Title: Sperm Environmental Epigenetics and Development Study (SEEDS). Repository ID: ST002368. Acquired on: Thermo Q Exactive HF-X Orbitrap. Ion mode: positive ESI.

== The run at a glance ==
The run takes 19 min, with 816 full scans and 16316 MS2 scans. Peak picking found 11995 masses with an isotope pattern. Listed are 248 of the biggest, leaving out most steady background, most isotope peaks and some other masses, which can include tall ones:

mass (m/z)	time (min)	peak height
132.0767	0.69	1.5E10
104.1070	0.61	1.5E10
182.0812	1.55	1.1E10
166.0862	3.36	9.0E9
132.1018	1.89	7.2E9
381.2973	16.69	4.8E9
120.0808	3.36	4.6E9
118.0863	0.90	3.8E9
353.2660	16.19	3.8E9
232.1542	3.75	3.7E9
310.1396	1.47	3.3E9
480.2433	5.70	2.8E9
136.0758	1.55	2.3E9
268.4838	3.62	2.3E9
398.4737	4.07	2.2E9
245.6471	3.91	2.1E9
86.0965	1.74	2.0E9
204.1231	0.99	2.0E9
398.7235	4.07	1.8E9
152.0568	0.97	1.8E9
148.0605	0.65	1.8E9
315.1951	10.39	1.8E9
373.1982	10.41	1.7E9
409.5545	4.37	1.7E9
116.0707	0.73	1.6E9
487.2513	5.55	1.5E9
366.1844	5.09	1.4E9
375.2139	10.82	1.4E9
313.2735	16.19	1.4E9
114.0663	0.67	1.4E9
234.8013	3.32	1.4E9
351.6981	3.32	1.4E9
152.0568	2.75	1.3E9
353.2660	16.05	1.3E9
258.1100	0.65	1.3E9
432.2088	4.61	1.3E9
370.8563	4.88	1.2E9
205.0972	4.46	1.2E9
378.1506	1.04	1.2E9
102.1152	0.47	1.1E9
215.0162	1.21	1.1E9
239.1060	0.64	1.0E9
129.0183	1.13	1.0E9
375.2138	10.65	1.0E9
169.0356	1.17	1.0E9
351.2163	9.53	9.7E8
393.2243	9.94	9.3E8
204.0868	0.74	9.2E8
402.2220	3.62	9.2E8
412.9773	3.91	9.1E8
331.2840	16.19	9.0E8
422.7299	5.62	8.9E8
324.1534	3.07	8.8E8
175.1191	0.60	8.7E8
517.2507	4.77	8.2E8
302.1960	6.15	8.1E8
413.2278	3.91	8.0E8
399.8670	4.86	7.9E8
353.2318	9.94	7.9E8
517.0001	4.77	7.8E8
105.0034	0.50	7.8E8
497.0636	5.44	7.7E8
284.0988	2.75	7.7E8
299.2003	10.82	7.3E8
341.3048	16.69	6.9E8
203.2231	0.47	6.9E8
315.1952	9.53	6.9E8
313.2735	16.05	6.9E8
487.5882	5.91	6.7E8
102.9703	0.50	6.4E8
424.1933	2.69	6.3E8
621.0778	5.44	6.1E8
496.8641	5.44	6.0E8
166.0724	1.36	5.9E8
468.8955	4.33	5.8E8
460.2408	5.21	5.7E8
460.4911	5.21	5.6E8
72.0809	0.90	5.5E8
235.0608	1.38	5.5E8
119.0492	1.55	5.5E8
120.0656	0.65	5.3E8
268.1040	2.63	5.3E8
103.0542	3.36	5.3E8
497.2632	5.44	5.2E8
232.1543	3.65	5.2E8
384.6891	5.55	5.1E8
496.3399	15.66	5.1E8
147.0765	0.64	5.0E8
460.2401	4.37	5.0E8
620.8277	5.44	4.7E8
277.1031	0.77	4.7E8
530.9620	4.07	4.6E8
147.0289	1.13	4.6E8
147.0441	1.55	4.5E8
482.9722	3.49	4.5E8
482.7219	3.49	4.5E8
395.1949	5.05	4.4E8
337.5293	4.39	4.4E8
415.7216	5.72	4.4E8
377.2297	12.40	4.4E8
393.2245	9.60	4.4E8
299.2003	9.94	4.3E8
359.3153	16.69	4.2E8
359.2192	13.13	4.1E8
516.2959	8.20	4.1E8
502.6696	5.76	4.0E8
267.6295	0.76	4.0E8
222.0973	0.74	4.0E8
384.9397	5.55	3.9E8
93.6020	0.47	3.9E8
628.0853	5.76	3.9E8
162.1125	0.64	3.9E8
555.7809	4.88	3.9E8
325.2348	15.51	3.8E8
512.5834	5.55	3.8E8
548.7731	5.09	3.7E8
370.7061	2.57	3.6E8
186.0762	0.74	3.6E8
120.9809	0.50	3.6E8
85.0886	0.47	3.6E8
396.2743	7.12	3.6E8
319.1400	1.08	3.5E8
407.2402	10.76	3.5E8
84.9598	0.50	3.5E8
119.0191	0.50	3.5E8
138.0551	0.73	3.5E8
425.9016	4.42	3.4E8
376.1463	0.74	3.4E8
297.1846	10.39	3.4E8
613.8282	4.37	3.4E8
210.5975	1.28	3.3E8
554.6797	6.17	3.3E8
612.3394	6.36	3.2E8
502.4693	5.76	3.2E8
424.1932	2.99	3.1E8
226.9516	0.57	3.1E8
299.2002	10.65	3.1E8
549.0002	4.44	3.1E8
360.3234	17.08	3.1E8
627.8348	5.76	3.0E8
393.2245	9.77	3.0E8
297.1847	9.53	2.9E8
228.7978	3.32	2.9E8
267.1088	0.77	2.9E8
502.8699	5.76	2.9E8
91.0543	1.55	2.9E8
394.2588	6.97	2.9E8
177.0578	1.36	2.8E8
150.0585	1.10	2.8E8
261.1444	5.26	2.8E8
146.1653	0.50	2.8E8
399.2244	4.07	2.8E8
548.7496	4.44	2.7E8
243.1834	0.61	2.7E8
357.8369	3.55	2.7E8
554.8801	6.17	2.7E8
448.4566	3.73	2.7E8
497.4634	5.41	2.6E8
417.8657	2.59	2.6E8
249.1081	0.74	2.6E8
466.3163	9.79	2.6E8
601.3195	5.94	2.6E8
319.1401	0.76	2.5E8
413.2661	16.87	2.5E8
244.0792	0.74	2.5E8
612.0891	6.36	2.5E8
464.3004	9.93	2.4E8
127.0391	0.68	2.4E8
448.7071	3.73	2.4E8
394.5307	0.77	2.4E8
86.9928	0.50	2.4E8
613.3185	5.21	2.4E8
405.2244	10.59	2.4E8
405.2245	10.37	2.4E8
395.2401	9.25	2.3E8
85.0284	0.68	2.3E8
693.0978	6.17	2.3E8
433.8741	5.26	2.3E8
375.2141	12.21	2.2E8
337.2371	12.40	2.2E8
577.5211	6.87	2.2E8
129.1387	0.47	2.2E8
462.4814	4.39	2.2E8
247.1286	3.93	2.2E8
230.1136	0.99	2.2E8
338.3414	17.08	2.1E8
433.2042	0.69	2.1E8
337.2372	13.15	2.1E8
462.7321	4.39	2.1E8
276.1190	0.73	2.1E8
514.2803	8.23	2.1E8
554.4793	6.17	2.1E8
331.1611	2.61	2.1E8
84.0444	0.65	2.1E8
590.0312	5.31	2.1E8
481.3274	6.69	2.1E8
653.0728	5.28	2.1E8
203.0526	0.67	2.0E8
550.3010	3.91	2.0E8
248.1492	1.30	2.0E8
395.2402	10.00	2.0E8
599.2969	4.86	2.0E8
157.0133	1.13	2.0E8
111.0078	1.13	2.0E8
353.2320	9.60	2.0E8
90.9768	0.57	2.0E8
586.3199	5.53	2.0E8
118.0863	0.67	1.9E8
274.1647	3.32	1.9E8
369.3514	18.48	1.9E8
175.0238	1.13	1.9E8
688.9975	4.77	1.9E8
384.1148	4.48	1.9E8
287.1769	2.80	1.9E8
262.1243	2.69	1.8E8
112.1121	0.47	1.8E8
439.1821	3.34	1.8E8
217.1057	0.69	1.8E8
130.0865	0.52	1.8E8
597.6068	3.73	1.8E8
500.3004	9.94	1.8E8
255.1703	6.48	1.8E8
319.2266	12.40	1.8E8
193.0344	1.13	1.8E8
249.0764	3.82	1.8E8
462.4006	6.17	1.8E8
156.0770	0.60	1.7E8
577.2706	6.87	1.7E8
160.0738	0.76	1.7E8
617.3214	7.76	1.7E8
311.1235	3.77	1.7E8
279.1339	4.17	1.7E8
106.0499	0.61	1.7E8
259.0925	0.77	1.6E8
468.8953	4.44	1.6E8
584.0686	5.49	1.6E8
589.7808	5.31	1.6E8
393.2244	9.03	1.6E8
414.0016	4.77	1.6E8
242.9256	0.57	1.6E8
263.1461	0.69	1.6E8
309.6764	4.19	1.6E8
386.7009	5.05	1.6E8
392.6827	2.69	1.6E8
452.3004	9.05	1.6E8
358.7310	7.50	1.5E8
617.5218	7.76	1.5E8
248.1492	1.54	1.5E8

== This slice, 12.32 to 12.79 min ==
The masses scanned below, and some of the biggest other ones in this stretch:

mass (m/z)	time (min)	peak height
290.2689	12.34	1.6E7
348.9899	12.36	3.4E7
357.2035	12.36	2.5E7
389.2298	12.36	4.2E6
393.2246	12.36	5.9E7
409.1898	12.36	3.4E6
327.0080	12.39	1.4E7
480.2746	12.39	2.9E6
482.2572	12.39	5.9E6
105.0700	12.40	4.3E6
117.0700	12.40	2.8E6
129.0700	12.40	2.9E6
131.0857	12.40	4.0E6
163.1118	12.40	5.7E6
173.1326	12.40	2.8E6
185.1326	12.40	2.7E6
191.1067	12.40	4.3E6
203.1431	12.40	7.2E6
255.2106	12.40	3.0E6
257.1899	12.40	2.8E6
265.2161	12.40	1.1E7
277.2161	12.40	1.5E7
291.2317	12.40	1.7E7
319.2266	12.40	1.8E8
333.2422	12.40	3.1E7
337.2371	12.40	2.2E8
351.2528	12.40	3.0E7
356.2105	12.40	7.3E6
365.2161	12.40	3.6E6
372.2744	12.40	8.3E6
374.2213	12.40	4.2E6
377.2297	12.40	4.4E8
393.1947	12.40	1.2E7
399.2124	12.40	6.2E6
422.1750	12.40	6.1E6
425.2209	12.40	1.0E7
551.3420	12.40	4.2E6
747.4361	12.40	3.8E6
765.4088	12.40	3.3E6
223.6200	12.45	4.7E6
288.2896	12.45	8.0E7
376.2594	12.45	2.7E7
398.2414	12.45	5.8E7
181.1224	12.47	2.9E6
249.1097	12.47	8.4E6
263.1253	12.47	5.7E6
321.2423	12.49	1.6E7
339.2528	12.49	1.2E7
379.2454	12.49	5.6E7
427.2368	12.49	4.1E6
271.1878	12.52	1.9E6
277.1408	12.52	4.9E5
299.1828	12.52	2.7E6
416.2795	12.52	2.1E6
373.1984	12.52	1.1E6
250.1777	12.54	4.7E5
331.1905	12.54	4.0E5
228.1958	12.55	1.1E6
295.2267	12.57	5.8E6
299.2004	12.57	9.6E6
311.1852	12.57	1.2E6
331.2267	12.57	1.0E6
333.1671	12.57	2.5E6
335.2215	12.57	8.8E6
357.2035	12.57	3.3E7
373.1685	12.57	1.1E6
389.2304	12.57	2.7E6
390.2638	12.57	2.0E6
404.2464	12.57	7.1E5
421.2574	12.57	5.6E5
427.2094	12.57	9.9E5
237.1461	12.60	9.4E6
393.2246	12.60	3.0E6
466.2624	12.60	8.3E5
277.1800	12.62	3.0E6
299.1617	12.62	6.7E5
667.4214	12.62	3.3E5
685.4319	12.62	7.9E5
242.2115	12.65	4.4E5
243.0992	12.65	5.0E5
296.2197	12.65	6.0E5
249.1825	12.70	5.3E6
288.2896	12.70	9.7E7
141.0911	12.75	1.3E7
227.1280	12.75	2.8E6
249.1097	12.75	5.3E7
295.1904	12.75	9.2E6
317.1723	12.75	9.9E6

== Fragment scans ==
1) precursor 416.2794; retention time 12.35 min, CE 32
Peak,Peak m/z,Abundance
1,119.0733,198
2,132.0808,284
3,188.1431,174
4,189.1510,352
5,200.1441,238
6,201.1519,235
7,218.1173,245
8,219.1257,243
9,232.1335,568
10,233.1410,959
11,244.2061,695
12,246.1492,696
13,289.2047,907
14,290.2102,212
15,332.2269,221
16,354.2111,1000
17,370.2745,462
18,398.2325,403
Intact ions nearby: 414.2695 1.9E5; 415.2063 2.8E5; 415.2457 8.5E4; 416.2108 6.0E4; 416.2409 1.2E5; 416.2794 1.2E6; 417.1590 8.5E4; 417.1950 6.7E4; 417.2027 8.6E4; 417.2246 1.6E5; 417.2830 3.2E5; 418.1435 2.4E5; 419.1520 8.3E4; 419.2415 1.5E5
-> Precursor loses CH2O2 to 370.2745. Low-mass fragments fit 132.0808 C9H10N+.

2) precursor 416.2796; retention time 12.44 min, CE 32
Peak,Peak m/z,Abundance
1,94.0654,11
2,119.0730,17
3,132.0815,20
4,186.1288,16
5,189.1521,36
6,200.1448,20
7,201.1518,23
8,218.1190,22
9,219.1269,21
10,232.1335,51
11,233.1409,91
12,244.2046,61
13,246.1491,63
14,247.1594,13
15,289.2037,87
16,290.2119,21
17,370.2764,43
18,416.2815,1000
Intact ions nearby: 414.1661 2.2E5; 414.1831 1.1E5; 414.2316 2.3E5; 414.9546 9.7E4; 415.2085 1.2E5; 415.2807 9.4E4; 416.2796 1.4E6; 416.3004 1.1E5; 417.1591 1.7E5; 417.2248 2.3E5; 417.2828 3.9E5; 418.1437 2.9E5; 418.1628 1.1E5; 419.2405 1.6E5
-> Composition C25H38NO4+; not identified further.
Peaks:
- 416.2815 = precursor
- 290.2119 = C18H28NO2+
- 289.2037 = C18H27NO2+•
- 246.1491 = C15H20NO2+
- 233.1409 = C14H19NO2+•
- 232.1335 = C14H18NO2+
- 201.1518 = C14H19N+•
- 189.1521 = C13H19N+•
- 186.1288 = C13H16N+
- 132.0815 = C9H10N+
- 119.0730 = C8H9N+•
- 94.0654 = C6H8N+

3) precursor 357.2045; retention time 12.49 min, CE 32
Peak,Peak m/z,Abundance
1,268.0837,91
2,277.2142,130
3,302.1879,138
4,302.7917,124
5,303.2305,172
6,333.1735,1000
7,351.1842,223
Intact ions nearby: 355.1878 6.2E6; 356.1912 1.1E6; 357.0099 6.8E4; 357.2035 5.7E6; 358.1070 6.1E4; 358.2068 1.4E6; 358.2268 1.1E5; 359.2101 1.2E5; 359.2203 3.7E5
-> Composition C20H30NaO4+; not identified further. This scan alone may not settle the call. Much of the strong signal is not assigned to this ion.

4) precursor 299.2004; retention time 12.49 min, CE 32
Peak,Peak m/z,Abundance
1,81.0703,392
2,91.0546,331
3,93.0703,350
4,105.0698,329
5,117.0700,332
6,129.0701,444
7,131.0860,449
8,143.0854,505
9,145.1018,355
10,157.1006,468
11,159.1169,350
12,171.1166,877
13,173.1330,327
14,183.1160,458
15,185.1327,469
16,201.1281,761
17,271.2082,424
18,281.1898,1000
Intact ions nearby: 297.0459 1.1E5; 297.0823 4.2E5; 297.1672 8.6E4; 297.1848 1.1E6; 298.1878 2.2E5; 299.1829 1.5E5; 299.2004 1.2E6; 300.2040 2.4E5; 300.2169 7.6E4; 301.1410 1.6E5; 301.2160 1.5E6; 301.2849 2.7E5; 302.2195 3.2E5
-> Composition C20H27O2+; not identified further.
Peaks:
- 281.1898 = C20H25O+
- 201.1281 = C14H17O+
- 185.1327 = C14H17+
- 183.1160 = C14H15+
- 173.1330 = C13H17+
- 171.1166 = C13H15+
- 159.1169 = C12H15+
- 157.1006 = C12H13+
- 145.1018 = C11H13+
- 143.0854 = C11H11+
- 131.0860 = C10H11+
- 129.0701 = C10H9+
- 117.0700 = C9H9+
- 105.0698 = C8H9+
- 93.0703 = C7H9+
- 91.0546 = C7H7+
- 81.0703 = C6H9+
Ranked candidates for C20H30O4 [M+H-2H2O]+:
- Prostaglandin J2, CCCCCC(O)C=CC1C(=O)C=CC1CC=CCCCC(=O)O: 0.12
- none of these: 0.88

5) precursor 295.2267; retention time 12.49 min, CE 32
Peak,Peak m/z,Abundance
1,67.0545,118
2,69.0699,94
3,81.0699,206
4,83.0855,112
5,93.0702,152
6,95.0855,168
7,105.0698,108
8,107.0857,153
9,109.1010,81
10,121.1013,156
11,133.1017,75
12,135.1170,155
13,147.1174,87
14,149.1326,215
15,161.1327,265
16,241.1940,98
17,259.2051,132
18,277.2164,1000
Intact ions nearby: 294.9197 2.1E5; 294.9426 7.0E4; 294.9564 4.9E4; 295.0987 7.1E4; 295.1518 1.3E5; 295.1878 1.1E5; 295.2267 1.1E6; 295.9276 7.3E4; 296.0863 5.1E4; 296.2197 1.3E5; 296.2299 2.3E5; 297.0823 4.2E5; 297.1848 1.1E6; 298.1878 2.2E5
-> Composition C18H31O3+; not identified further.
Peaks:
- 277.2164 = C18H29O2+
- 259.2051 = C18H27O+
- 161.1327 = C12H17+
- 149.1326 = C11H17+
- 147.1174 = C11H15+
- 135.1170 = C10H15+
- 133.1017 = C10H13+
- 121.1013 = C9H13+
- 109.1010 = C8H13+
- 107.0857 = C8H11+
- 105.0698 = C8H9+
- 95.0855 = C7H11+
- 93.0702 = C7H9+
- 83.0855 = C6H11+
- 81.0699 = C6H9+
- 69.0699 = C5H9+
- 67.0545 = C5H7+

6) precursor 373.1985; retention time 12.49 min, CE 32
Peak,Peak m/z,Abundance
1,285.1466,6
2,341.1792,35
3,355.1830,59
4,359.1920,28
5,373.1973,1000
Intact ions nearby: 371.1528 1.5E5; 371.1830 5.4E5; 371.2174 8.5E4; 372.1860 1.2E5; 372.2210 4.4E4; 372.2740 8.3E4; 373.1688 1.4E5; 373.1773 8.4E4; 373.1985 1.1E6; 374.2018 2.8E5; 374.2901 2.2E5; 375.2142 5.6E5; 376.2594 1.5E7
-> Composition C20H30NaO5+; not identified further. This scan alone may not settle the call.

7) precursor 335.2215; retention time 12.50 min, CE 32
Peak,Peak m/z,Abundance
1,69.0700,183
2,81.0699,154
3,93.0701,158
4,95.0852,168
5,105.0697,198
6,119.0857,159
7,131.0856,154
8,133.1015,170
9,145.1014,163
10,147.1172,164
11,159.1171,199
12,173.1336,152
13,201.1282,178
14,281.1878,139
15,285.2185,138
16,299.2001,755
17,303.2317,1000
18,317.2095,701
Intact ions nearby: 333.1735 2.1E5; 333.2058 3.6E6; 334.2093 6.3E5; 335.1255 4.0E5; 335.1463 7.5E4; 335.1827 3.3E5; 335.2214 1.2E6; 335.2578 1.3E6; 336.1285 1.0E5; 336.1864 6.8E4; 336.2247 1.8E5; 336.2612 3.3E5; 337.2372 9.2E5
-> Composition C20H31O4+; not identified further. The spectrum may be mixed.
Peaks:
- 299.2001 = C20H27O2+
- 201.1282 = C14H17O+
- 173.1336 = C13H17+
- 159.1171 = C12H15+
- 147.1172 = C11H15+
- 145.1014 = C11H13+
- 133.1015 = C10H13+
- 131.0856 = C10H11+
- 119.0857 = C9H11+
- 105.0697 = C8H9+
- 95.0852 = C7H11+
- 93.0701 = C7H9+
- 81.0699 = C6H9+
- 69.0700 = C5H9+

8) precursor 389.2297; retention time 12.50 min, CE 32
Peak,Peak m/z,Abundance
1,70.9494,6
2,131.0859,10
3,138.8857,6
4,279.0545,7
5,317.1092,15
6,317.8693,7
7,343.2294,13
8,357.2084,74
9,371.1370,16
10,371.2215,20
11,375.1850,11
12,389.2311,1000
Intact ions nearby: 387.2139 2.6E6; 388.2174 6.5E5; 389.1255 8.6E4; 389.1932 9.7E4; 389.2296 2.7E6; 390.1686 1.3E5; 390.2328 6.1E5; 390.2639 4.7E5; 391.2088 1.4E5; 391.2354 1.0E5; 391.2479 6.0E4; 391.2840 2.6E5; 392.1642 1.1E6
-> Ion formula probably C21H34NaO5+.

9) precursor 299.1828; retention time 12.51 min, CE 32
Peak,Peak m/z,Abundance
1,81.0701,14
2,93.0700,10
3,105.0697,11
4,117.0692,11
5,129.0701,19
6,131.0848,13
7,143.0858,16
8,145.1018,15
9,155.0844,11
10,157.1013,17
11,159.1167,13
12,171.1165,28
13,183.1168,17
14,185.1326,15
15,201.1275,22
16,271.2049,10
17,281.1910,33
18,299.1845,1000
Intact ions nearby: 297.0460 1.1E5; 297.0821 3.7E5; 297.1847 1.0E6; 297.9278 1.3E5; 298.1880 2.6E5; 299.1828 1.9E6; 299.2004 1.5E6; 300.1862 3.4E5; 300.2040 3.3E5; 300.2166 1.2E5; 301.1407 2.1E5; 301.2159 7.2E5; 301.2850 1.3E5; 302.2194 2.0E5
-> Low-mass fragments fit 171.1165 C13H15+, 159.1167 C12H15+, 157.1013 C12H13+, 145.1018 C11H13+, 143.0858 C11H11+, 129.0701 C10H9+, 105.0697 C8H9+, 93.0700 C7H9+, 81.0701 C6H9+.

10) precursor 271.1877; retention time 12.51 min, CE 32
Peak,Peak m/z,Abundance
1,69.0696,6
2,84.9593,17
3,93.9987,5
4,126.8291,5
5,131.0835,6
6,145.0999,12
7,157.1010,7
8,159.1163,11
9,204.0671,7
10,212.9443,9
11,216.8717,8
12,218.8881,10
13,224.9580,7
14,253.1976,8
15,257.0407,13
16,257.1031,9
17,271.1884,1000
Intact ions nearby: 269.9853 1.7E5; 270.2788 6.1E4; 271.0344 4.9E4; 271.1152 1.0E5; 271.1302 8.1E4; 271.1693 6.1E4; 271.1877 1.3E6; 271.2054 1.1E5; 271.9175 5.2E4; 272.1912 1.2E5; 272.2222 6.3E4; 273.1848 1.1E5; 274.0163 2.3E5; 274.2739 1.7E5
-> Ion formula probably C19H25O+. What was isolated is the M+2 isotope of that ion.

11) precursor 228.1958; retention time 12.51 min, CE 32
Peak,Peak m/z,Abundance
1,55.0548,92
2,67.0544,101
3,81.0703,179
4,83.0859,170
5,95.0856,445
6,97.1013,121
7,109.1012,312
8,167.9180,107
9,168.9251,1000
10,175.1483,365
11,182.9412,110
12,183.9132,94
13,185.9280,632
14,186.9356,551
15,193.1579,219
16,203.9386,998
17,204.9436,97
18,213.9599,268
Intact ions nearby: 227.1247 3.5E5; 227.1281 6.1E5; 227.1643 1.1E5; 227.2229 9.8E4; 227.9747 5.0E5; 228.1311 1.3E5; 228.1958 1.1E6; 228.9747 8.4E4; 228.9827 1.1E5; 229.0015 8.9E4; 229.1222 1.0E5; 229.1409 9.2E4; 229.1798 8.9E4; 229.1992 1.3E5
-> Ion formula probably C13H26NO2+. This spectrum alone may not be enough to confirm it. Much of the strong signal is not assigned to this ion.

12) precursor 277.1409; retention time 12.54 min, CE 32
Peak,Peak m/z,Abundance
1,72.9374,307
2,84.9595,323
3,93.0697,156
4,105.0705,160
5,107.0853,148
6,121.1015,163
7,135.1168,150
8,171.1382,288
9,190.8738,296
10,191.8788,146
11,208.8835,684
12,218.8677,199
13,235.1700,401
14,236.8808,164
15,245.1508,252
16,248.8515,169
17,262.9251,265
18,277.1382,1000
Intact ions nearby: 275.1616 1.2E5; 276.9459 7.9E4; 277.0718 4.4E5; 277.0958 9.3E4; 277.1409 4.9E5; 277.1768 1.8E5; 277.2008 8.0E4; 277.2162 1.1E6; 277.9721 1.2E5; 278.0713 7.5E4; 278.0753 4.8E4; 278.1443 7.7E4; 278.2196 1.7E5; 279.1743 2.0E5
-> Low-mass fragments fit 171.1382 C10H19O2+, 135.1168 C10H15+, 121.1015 C9H13+, 107.0853 C8H11+, 105.0705 C8H9+, 93.0697 C7H9+. The spectrum may be mixed.

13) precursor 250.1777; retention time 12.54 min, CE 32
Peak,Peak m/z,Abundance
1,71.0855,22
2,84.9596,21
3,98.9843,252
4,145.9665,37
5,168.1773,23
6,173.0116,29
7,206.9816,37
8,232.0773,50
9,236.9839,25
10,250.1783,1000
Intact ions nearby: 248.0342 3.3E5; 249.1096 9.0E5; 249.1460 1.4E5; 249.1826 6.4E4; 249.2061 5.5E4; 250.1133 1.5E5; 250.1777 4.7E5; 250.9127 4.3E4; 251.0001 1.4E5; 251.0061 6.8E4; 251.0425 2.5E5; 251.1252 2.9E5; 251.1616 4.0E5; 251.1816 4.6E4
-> Composition C13H25NNaO2+; not identified further. This ion alone may not settle the call.

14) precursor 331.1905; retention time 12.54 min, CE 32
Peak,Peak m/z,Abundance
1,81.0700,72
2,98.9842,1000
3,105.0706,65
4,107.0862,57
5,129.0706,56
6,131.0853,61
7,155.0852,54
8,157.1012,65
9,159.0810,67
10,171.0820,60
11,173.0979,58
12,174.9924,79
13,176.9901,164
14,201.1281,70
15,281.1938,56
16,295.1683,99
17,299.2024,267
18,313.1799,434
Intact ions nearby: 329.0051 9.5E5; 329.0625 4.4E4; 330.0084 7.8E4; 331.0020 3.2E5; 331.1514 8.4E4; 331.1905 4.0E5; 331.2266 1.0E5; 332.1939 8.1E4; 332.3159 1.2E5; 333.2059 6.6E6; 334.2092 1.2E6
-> Ion formula probably C20H27O4+. The spectrum may be mixed.

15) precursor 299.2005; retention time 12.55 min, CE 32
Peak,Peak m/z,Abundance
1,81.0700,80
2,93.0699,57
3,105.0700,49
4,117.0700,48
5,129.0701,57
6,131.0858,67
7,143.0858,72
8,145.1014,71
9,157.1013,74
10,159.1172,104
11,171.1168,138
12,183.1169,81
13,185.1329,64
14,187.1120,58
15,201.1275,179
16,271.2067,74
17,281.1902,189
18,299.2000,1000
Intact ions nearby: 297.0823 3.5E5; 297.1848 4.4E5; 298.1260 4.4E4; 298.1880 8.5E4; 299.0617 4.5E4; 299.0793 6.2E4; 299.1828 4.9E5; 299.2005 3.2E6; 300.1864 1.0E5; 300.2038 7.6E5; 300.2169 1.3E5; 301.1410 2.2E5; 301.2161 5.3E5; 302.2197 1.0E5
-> Composition C20H27O2+; not identified further.
Peaks:
- 299.2000 = precursor
- 281.1902 = C20H25O+
- 271.2067 = C19H27O+
- 201.1275 = C14H17O+
- 187.1120 = C13H15O+
- 185.1329 = C14H17+
- 183.1169 = C14H15+
- 171.1168 = C13H15+
- 159.1172 = C12H15+
- 157.1013 = C12H13+
- 145.1014 = C11H13+
- 143.0858 = C11H11+
- 131.0858 = C10H11+
- 129.0701 = C10H9+
- 117.0700 = C9H9+
- 105.0700 = C8H9+
- 93.0699 = C7H9+
- 81.0700 = C6H9+

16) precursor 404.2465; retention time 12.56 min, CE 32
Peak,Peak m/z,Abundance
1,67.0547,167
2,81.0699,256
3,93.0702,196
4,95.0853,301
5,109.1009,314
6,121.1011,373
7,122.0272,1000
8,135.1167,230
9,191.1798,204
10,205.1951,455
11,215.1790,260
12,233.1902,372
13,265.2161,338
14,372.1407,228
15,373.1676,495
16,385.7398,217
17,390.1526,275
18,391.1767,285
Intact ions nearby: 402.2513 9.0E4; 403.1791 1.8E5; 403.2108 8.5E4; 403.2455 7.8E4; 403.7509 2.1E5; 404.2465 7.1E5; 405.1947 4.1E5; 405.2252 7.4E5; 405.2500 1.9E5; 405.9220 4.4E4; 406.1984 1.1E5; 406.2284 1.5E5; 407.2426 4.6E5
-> Low-mass fragments fit 135.1167 C10H15+, 121.1011 C9H13+, 109.1009 C8H13+, 95.0853 C7H11+, 93.0702 C7H9+, 81.0699 C6H9+, 67.0547 C5H7+.

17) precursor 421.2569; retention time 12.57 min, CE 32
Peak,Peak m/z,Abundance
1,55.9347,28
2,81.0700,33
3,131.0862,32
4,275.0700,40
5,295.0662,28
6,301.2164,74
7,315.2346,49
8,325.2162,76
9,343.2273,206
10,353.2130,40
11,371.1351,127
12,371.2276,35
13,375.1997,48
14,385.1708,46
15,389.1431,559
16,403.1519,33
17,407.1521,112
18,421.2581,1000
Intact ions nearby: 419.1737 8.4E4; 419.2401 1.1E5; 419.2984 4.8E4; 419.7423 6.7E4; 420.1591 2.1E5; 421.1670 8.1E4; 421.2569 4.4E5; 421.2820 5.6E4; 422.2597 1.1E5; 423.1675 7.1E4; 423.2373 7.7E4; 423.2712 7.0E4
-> Low-mass fragments fit 131.0862 C10H11+, 81.0700 C6H9+.

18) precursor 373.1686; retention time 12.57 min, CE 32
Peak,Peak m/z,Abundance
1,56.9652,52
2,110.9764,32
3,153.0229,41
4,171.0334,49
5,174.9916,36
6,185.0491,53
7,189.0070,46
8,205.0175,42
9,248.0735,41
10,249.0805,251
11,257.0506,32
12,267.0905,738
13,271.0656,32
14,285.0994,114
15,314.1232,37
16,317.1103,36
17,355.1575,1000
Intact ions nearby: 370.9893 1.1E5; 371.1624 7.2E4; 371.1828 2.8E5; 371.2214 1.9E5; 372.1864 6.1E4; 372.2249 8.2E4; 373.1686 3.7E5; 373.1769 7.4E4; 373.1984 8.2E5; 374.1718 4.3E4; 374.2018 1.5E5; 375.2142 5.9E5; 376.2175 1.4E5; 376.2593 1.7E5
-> Precursor loses H2O to 355.1575. The spectrum may be mixed.

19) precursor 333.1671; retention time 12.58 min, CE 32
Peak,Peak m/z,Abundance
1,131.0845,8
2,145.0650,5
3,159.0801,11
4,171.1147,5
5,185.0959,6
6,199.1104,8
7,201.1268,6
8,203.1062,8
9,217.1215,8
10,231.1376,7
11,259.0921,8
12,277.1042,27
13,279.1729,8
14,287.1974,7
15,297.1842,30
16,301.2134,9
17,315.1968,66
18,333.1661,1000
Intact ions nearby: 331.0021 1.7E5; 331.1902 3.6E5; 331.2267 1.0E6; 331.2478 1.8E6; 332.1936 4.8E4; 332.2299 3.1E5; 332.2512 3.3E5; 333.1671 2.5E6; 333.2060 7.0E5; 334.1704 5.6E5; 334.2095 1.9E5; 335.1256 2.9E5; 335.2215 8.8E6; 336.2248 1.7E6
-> Ion formula probably C17H26NaO5+.

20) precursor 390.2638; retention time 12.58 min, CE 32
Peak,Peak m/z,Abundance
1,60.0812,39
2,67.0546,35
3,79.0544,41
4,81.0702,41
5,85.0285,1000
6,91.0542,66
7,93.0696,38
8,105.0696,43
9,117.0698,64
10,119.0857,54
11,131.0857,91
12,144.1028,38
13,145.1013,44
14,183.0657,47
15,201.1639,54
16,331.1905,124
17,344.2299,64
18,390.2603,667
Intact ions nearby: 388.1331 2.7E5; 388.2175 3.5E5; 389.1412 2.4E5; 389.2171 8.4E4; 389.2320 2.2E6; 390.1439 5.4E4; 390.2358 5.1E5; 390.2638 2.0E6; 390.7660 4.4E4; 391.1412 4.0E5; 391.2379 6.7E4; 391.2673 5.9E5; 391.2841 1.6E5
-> Formula candidates: C23H36NO4+, score 0.87. If C23H36NO4+: peaks explained: 331.1905 C20H27O4+, 201.1639 C15H21+, 183.0657 C9H11O4+, 145.1013 C11H13+, 131.0857 C10H11+, 119.0857 C9H11+, 117.0698 C9H9+, 105.0696 C8H9+, 91.0542 C7H7+, 85.0285 C4H5O2+, 81.0702 C6H9+, 79.0544 C6H7+. Precursor loses C3H9N to 331.1905.

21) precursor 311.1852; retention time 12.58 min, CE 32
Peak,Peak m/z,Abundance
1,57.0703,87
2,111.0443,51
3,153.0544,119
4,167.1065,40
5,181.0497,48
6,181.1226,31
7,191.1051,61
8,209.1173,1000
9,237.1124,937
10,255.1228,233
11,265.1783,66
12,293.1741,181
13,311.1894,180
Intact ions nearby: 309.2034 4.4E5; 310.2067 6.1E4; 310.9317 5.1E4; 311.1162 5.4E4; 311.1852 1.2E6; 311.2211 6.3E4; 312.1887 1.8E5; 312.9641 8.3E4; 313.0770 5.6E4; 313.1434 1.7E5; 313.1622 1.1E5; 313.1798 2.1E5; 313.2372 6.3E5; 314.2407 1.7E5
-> C17H27O5+; most likely C17H26O5 as [M+H]+. No structure assigned.
Peaks:
- 293.1741 = C17H25O4+
- 255.1228 = C13H19O5+
- 237.1124 = C13H17O4+
- 209.1173 = C12H17O3+
- 181.0497 = C9H9O4+
- 153.0544 = C8H9O3+
- 111.0443 = C6H7O2+
- 57.0703 = C4H9+

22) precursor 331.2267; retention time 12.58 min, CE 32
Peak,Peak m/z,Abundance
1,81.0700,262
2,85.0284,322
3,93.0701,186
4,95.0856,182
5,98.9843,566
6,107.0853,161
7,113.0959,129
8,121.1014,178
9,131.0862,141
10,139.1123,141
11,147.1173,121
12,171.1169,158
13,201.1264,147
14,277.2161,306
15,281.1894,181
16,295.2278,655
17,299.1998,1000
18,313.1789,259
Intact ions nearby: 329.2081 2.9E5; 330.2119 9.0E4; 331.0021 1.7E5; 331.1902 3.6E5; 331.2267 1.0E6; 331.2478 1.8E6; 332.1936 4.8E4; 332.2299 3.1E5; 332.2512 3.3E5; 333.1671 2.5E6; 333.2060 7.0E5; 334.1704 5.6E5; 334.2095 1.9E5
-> Composition C21H31O3+; not identified further.
Peaks:
- 299.1998 = C20H27O2+
- 281.1894 = C20H25O+
- 277.2161 = C18H29O2+
- 171.1169 = C13H15+
- 147.1173 = C11H15+
- 139.1123 = C9H15O+
- 131.0862 = C10H11+
- 121.1014 = C9H13+
- 113.0959 = C7H13O+
- 107.0853 = C8H11+
- 95.0856 = C7H11+
- 93.0701 = C7H9+
- 85.0284 = C4H5O2+
- 81.0700 = C6H9+

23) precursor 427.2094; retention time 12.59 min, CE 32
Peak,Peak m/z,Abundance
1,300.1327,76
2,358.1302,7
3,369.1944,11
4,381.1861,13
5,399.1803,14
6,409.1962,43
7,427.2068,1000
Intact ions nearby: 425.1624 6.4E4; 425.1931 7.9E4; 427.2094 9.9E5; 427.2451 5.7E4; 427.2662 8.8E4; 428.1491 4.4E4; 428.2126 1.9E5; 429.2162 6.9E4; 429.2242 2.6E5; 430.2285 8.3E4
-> Unassigned.

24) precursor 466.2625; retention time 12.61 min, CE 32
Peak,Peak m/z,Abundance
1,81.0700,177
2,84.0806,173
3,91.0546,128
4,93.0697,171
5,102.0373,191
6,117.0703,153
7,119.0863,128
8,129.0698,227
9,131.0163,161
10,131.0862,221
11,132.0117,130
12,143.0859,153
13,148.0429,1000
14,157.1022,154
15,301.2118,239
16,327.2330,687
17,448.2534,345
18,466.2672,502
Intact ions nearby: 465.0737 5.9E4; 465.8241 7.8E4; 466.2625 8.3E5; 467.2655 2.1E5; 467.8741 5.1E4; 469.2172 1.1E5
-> Precursor loses H2O to 448.2534. Low-mass fragments fit 143.0859 C11H11+, 131.0862 C10H11+, 129.0698 C10H9+, 117.0703 C9H9+, 93.0697 C7H9+, 91.0546 C7H7+, 84.0806 C5H10N+, 81.0700 C6H9+. Possible markers: 84.0806 (lysine or pipecolate immonium).

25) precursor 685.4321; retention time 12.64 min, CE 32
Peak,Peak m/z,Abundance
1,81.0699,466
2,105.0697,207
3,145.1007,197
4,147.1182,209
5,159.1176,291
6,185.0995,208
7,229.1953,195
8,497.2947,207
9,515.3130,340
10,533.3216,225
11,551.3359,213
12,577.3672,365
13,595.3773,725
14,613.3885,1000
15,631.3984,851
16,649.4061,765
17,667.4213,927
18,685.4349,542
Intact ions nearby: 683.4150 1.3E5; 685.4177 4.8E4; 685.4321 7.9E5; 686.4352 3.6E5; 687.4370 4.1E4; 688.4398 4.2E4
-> Ion formula probably C40H61O9+.
Peaks:
- 685.4349 = precursor
- 667.4213 = C40H59O8+
- 631.3984 = C40H55O6+
- 613.3885 = C40H53O5+
- 595.3773 = C40H51O4+
- 551.3359 = C34H47O6+
- 229.1953 = C17H25+
- 159.1176 = C12H15+
- 145.1007 = C11H13+
- 105.0697 = C8H9+
- 81.0699 = C6H9+

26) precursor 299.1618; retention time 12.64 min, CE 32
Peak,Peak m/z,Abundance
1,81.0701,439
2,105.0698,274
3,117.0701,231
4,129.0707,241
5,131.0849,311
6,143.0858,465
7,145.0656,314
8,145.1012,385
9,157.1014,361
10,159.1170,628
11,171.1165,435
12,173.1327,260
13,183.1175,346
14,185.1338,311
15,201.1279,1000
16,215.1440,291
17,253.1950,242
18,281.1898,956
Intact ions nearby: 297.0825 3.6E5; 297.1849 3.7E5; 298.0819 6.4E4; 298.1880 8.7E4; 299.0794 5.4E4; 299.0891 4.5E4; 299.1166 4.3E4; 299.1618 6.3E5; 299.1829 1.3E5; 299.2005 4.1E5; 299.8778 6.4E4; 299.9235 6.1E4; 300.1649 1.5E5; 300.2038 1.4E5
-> Ion formula probably C17H24NaO3+. The spectrum may be mixed.
Peaks:
- 215.1440 = C15H19O+
- 201.1279 = C14H17O+
- 183.1175 = C14H15+
- 173.1327 = C13H17+
- 171.1165 = C13H15+
- 159.1170 = C12H15+
- 157.1014 = C12H13+
- 145.1012 = C11H13+
- 145.0656 = C10H9O+
- 143.0858 = C11H11+
- 131.0849 = C10H11+
- 129.0707 = C10H9+
- 117.0701 = C9H9+
- 105.0698 = C8H9+
- 81.0701 = C6H9+

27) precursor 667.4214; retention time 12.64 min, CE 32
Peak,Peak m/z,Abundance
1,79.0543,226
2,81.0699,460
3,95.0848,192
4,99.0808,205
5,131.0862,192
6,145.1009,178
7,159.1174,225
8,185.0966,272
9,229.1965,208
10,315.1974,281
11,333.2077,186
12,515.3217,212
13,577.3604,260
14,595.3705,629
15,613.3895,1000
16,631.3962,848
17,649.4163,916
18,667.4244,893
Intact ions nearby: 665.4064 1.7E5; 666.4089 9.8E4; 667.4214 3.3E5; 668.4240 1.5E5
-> Comes out with scan 25, which has this ion among its fragments, so it may be a piece broken off in the ion source. Going by this scan only: Ion formula probably C40H59O8+.

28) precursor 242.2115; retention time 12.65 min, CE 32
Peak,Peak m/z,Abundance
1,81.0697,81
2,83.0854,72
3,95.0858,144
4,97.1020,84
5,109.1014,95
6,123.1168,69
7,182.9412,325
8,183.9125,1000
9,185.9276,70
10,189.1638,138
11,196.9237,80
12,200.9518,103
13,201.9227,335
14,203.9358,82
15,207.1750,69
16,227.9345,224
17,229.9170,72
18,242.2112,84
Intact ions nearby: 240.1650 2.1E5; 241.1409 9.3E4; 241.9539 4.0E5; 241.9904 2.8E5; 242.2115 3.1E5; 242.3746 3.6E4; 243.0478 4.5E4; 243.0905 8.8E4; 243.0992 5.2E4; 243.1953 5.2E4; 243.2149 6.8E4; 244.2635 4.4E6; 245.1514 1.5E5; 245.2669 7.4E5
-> Composition C14H28NO2+; not identified further. This ion alone may not settle the call. Much of the strong signal is not assigned to this ion. The spectrum may be mixed.

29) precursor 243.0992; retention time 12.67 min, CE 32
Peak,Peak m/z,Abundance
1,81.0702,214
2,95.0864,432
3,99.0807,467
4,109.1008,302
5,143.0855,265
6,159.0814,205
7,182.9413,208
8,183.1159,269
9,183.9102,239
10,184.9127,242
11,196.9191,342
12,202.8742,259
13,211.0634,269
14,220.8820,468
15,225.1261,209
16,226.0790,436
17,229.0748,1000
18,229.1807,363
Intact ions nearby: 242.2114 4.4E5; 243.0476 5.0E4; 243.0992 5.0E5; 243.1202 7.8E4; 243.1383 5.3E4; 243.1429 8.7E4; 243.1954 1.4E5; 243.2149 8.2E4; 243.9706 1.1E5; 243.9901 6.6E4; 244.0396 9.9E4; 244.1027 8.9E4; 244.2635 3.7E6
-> Low-mass fragments fit 143.0855 C11H11+, 109.1008 C8H13+, 99.0807 C6H11O+, 81.0702 C6H9+. The spectrum may be mixed.

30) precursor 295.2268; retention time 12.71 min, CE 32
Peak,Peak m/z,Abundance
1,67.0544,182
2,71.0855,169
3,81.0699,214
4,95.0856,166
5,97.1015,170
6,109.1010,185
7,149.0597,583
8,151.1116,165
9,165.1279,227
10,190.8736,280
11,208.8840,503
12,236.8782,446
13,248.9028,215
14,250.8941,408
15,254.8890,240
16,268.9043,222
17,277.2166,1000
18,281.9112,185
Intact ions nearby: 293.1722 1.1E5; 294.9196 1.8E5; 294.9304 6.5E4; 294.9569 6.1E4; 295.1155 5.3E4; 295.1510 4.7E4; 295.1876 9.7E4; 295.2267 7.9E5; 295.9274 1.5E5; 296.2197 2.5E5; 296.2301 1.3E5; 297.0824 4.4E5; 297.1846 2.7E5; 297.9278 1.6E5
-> Precursor loses H2O to 277.2166. Low-mass fragments fit 165.1279 C11H17O+, 151.1116 C10H15O+, 109.1010 C8H13+, 97.1015 C7H13+, 95.0856 C7H11+, 81.0699 C6H9+, 71.0855 C5H11+, 67.0544 C5H7+.

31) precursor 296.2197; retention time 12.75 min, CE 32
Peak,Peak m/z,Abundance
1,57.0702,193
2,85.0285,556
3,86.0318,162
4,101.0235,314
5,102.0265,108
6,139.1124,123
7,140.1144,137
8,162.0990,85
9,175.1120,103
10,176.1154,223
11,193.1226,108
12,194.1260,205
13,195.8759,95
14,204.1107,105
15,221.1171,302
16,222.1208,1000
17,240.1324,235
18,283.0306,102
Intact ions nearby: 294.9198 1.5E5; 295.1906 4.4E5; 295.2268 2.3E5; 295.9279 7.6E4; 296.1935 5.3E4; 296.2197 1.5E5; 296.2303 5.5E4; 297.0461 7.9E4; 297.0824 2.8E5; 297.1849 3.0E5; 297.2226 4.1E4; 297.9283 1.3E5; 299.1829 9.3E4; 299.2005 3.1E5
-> Likely inorganic or metal-containing ion. This scan alone may not settle the call. The spectrum may be mixed.

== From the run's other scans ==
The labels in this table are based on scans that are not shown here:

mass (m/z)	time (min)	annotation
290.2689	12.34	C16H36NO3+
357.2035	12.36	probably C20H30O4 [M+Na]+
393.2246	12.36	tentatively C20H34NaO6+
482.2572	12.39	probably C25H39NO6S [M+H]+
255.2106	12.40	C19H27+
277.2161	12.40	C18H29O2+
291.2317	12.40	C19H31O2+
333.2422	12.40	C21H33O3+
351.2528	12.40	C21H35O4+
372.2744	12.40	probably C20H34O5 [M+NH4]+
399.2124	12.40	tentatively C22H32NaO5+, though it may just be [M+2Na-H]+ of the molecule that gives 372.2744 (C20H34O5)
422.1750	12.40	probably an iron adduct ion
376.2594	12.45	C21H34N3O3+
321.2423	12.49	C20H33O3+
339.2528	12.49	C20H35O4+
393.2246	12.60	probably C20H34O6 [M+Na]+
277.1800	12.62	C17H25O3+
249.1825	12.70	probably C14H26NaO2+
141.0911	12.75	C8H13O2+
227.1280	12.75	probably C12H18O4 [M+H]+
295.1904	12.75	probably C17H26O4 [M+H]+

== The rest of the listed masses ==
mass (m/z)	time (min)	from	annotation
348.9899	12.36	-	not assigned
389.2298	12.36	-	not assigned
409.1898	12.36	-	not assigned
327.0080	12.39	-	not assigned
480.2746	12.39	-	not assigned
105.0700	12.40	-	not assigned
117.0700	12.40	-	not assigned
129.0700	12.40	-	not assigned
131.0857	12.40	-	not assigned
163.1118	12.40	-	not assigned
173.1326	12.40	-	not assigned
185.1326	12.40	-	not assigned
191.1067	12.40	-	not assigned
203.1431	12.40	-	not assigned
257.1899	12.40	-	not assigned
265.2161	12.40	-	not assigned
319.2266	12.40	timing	probably [M+H-2H2O]+ of the molecule that gives 372.2744 (C20H34O5)
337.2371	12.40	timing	probably [M+H-H2O]+ of the molecule that gives 372.2744 (C20H34O5)
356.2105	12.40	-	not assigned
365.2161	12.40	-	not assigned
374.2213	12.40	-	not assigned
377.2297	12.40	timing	probably [M+Na]+ of the molecule that gives 372.2744 (C20H34O5)
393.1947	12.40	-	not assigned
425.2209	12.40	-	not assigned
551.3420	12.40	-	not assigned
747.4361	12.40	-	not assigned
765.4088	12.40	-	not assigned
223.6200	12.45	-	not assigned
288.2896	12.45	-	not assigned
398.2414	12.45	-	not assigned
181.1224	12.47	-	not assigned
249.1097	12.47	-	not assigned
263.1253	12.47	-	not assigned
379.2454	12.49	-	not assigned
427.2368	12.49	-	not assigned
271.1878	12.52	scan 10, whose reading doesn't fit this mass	not assigned
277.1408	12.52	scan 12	not assigned
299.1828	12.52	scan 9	not assigned
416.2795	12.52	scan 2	C25H38NO4+
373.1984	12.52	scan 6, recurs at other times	probably C20H30NaO5+ (perhaps background, or a peak's tail)
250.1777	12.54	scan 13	probably C13H25NNaO2+
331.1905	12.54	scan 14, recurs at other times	tentatively C20H27O4+ (the spectrum may be mixed) (perhaps background, or a peak's tail)
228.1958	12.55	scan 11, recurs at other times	tentatively C13H26NO2+ (the spectrum may be mixed) (perhaps background, or a peak's tail)
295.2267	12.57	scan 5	C18H31O3+
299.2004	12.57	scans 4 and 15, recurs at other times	C20H27O2+ (perhaps background, or a peak's tail)
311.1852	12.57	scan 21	probably C17H26O5 [M+H]+
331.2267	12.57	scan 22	C21H31O3+
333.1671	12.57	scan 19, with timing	probably [M+Na]+ of the molecule that gives 311.1852 (C17H26O5)
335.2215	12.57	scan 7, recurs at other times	C20H31O4+ (the spectrum may be mixed) (perhaps background, or a peak's tail)
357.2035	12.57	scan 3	probably C20H30NaO4+ (the spectrum may be mixed)
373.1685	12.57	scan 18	not assigned
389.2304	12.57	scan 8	tentatively C21H34NaO5+
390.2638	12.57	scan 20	not assigned
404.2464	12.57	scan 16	not assigned
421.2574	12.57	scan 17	not assigned
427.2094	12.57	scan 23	not assigned
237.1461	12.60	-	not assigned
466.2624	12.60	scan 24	not assigned
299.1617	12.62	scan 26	tentatively C17H24NaO3+ (the spectrum may be mixed)
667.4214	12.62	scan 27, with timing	C40H59O8+, probably an in-source fragment of the molecule that gives 685.4319 (tentatively C40H61O9+)
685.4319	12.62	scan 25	tentatively C40H61O9+
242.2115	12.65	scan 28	probably C14H28NO2+ (the spectrum may be mixed)
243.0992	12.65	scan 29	not assigned
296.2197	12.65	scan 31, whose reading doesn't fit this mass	not assigned
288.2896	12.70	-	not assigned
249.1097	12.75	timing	probably [M+Na]+ of the molecule that gives 227.1280 (C12H18O4)
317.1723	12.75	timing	probably [M+Na]+ of the molecule that gives 295.1904 (C17H26O4)

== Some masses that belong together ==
- At 12.40 min, 4 masses probably come from one molecule, C20H34O5: 372.2744 [M+NH4]+, 377.2297 [M+Na]+, 337.2371 [M+H-H2O]+ and 319.2266 [M+H-2H2O]+.
- At 12.57 min, 2 masses probably come from one molecule, C17H26O5: 311.1852 [M+H]+ and 333.1671 [M+Na]+.
- At 12.75 min, 2 masses probably come from one molecule, C17H26O4: 295.1904 [M+H]+ and 317.1723 [M+Na]+.
- At 12.75 min, 2 masses probably come from one molecule, C12H18O4: 227.1280 [M+H]+ and 249.1097 [M+Na]+.